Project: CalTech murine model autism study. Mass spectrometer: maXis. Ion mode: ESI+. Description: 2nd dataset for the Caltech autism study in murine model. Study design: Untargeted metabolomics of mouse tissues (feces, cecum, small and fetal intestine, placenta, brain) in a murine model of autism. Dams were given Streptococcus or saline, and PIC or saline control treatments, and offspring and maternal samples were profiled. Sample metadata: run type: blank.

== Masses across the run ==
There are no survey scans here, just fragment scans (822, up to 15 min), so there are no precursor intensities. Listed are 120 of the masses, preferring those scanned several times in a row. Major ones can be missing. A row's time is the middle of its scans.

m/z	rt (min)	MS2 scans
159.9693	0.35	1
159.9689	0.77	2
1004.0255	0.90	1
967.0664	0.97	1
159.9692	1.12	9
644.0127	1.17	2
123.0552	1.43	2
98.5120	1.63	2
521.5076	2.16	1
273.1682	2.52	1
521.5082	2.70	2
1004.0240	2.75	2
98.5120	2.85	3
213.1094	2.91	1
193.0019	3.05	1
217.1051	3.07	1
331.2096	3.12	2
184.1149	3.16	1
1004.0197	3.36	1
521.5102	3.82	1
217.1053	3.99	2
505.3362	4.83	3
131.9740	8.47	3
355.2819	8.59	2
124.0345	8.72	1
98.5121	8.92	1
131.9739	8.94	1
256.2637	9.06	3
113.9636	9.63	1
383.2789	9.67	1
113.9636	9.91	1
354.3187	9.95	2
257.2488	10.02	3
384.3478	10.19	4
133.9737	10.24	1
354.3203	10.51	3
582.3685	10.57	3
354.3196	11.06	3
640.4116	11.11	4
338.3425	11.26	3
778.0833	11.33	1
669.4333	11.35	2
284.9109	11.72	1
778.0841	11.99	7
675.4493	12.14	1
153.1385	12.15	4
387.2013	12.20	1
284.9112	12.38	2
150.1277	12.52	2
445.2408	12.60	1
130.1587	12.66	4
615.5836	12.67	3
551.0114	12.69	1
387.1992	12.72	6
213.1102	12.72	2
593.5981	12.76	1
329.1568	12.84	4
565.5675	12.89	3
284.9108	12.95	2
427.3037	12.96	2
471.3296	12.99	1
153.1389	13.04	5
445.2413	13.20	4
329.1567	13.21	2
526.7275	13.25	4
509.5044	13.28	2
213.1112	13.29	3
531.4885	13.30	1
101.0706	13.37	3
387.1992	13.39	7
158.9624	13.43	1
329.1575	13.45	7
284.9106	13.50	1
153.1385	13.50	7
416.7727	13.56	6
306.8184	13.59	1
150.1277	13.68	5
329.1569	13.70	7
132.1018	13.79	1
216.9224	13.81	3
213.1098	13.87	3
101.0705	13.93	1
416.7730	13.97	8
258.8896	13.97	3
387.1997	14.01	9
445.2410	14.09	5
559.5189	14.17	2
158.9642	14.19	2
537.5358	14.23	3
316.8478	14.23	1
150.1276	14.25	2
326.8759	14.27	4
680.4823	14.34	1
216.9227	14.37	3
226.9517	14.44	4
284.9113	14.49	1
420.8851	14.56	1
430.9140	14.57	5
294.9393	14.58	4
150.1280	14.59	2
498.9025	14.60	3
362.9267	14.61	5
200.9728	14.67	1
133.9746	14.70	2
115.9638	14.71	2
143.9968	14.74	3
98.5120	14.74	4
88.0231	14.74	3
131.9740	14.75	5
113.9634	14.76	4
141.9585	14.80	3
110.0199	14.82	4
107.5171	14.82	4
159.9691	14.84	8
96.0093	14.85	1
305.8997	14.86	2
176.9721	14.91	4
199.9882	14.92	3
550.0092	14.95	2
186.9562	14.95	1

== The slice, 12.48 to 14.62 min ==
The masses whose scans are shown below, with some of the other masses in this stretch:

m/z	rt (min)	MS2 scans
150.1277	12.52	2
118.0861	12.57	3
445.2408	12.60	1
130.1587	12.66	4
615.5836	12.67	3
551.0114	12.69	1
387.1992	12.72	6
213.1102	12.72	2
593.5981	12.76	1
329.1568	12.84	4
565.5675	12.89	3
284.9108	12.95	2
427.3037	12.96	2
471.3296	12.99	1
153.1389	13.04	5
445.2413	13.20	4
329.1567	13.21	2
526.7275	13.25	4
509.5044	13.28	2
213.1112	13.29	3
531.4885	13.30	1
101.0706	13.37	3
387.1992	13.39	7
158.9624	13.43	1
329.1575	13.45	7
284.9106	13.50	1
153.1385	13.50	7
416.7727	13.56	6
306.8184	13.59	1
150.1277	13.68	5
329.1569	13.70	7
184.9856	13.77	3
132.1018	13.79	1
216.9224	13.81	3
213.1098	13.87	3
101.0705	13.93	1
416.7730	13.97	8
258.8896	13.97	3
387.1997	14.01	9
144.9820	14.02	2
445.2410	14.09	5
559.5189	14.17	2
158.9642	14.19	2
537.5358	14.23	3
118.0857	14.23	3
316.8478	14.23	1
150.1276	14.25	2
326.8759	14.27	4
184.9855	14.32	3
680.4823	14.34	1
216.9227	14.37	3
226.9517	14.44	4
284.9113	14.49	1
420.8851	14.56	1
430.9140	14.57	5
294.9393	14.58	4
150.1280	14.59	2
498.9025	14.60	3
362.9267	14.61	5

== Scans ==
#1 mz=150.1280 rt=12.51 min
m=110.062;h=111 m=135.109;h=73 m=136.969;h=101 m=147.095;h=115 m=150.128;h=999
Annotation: Best ion formula, uncertain: C10H16N+. This scan alone may not settle the call.

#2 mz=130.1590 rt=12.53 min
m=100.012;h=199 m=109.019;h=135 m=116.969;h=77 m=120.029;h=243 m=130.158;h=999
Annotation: Best ion formula, uncertain: C8H20N+.

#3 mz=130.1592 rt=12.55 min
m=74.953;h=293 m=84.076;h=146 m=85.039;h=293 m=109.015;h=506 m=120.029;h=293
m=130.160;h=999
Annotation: Best ion formula, uncertain: C8H20N+.

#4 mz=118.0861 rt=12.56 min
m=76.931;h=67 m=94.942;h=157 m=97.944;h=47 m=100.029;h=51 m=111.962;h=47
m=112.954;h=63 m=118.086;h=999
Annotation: Best ion formula, uncertain: C5H12NO2+. This scan alone may not settle the call.

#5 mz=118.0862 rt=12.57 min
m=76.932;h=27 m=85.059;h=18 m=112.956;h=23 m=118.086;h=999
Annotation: Best ion formula, uncertain: C5H12NO2+.

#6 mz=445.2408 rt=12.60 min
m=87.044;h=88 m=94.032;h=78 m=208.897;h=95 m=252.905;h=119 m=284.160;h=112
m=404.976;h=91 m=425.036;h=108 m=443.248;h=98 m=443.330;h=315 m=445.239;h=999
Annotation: No confident match or formula.

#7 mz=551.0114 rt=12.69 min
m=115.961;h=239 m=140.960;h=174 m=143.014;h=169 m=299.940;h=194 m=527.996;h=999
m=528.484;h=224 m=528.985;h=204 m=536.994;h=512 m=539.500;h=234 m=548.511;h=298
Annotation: No annotation.

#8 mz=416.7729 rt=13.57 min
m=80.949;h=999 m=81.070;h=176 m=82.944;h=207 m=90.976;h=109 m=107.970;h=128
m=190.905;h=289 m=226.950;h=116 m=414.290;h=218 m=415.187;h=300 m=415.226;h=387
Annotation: Unknown.

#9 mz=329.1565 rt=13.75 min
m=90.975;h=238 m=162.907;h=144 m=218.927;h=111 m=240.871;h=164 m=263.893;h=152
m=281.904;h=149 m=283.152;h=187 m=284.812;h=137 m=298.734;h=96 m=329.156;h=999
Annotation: Neutral losses: CH2O2 to 283.152.

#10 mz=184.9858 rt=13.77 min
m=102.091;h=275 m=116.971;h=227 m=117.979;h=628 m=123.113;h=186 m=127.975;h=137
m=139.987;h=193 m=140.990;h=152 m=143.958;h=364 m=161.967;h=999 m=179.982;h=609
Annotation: Reads as inorganic or metal-containing ion.

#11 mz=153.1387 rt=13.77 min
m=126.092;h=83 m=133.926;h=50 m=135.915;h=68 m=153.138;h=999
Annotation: Best ion formula, uncertain: C9H17N2+.

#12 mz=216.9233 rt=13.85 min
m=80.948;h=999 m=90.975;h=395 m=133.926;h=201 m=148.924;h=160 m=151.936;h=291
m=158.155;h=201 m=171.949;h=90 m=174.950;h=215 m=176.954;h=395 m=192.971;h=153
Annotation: Reads as inorganic or metal-containing ion.

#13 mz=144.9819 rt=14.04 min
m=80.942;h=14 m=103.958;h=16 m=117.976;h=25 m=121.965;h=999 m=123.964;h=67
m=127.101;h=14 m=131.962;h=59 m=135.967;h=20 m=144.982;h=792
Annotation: Reads as inorganic or metal-containing ion.

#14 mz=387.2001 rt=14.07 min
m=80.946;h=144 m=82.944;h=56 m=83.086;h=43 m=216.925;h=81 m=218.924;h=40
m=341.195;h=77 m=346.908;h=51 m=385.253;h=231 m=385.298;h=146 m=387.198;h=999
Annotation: Neutral losses: CH2O2 to 341.195.

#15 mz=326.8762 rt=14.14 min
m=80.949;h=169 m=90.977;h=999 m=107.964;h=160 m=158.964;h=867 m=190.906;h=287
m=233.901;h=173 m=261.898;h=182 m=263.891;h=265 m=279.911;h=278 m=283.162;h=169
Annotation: Reads as inorganic or metal-containing ion. This scan alone may not settle the call.

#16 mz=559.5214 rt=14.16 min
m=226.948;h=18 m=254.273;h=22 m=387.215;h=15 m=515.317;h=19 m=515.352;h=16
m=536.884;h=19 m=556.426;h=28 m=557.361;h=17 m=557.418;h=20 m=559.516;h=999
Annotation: Best ion formula, uncertain: C34H68N2NaO2+. This ion alone may not settle the call.

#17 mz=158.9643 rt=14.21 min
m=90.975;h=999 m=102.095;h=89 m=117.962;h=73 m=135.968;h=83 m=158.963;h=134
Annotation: Reads as salt cluster ion.

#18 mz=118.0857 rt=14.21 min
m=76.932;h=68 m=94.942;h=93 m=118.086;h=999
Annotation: Best ion formula, uncertain: C5H12NO2+. This scan alone may not settle the call.

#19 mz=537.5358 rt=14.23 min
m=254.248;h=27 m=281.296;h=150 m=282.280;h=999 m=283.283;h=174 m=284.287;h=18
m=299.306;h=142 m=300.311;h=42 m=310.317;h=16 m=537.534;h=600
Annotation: [M+H]+ of C34H68N2O2; a weak lead is N-[2-(hexadecanoylamino)ethyl]hexadecanamide, CCCCCCCCCCCCCCCC(=O)NCCNC(=O)CCCCCCCCCCCCCCC or something close to it. Likely class: Fatty Acyls.
Peaks:
  m/z 281.296 C18H37N2+
  m/z 282.280 C18H36NO+
  m/z 299.306 C18H39N2O+
  m/z 537.534 precursor
Chance of each structure for C34H68N2O2 [M+H]+:
  N-[2-(hexadecanoylamino)ethyl]hexadecanamide, CCCCCCCCCCCCCCCC(=O)NCCNC(=O)CCCCCCCCCCCCCCC: 40%
  other: 60%

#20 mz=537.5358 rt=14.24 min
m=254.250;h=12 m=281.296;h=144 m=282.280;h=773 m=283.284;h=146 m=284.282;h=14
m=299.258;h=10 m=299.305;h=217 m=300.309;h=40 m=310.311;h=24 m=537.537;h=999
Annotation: [M+H]+ of C34H68N2O2; a weak lead is N-[2-(hexadecanoylamino)ethyl]hexadecanamide, CCCCCCCCCCCCCCCC(=O)NCCNC(=O)CCCCCCCCCCCCCCC or something close to it. Likely class: Fatty Acyls.
Peaks:
  m/z 281.296 C18H37N2+
  m/z 282.280 C18H36NO+
  m/z 299.305 C18H39N2O+
  m/z 537.537 precursor
Chance of each structure for C34H68N2O2 [M+H]+:
  N-[2-(hexadecanoylamino)ethyl]hexadecanamide, CCCCCCCCCCCCCCCC(=O)NCCNC(=O)CCCCCCCCCCCCCCC: 40%
  other: 60%

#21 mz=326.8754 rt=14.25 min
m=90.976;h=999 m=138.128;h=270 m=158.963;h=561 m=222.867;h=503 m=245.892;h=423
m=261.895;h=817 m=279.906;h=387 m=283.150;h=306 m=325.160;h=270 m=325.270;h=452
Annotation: Reads as inorganic or metal-containing ion. This scan alone may not settle the call.

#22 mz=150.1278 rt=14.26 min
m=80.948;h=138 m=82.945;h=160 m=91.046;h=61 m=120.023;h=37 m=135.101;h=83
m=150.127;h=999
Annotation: Best ion formula, uncertain: C10H16N+.

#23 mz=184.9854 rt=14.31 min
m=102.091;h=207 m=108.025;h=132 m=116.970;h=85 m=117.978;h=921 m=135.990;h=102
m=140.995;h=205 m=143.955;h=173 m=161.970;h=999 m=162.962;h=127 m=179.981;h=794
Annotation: Reads as inorganic or metal-containing ion.

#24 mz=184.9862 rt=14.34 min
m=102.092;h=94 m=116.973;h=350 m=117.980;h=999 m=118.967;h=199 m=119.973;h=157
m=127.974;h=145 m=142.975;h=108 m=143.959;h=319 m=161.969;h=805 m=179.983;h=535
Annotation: Reads as inorganic or metal-containing ion.

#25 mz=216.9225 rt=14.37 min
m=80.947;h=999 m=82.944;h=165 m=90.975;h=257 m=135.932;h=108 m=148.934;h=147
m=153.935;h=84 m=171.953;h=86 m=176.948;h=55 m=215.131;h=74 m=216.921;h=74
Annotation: Reads as salt cluster ion (C2O2ClF3Na3+).

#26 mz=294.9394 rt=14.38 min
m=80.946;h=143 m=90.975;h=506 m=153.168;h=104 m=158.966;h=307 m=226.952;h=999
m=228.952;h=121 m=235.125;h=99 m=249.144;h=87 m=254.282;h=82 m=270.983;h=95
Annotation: Reads as salt cluster ion.

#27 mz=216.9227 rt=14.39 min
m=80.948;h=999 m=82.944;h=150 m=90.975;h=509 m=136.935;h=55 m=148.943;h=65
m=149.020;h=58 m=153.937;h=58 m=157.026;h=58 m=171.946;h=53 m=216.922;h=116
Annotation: Reads as salt cluster ion (C2O2ClF3Na3+).

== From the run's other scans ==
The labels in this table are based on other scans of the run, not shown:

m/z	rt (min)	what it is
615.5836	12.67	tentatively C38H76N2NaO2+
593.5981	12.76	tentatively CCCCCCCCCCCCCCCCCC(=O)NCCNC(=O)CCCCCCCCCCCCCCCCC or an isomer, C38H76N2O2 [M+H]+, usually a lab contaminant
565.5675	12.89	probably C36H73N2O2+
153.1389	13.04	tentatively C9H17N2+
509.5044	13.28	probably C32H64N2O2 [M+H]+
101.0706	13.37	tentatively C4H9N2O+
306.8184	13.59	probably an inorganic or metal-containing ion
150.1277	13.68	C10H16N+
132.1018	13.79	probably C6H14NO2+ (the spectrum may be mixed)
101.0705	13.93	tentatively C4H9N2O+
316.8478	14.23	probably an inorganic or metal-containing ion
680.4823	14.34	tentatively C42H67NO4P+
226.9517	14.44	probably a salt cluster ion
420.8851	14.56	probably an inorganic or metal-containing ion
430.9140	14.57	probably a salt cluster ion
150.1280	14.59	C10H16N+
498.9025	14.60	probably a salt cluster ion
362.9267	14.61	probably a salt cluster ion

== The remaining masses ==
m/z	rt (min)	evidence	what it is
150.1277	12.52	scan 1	tentatively C10H16N+
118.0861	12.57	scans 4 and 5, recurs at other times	tentatively C5H12NO2+ (perhaps background, or a peak's tail)
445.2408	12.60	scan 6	no label
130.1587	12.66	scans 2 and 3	tentatively C8H20N+
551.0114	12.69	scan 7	no label
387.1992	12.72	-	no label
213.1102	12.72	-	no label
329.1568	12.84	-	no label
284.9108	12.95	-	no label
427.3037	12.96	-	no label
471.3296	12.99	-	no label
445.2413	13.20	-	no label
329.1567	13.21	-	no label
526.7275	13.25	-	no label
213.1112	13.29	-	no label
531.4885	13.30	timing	probably [M+Na]+ of the molecule that gives 509.5044 (C32H64N2O2)
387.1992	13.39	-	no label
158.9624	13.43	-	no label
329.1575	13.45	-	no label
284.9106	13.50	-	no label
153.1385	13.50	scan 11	tentatively C9H17N2+
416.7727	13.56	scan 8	no label
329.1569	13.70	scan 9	no label
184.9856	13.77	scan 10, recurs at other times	probably an inorganic or metal-containing ion (perhaps background, or a peak's tail)
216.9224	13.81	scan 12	probably an inorganic or metal-containing ion
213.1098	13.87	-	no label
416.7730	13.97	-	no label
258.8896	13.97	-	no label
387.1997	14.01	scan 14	no label
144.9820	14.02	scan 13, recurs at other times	probably an inorganic or metal-containing ion (perhaps background, or a peak's tail)
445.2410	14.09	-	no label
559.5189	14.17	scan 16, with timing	probably [M+Na]+ of the molecule that gives 537.5358 (tentatively N-[2-(hexadecanoylamino)ethyl]hexadecanamide or an isomer), usually a lab contaminant
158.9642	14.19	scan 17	probably a salt cluster ion
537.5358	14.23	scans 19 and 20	tentatively N-[2-(hexadecanoylamino)ethyl]hexadecanamide or an isomer, C34H68N2O2 [M+H]+, usually a lab contaminant
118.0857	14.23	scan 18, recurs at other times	tentatively C5H12NO2+ (perhaps background, or a peak's tail)
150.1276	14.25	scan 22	tentatively C10H16N+
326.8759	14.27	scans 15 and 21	probably an inorganic or metal-containing ion
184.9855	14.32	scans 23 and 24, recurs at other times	probably an inorganic or metal-containing ion (perhaps background, or a peak's tail)
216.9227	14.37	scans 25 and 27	probably a salt cluster ion
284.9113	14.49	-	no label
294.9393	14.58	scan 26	probably a salt cluster ion

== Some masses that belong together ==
- At 13.28 min, 2 masses probably come from one molecule, C32H64N2O2: 509.5044 [M+H]+ and 531.4885 [M+Na]+.
- At 14.23 min, 2 masses probably come from one molecule, tentatively N-[2-(hexadecanoylamino)ethyl]hexadecanamide or an isomer (C34H68N2O2), usually a lab contaminant: 537.5358 [M+H]+ and 559.5189 [M+Na]+.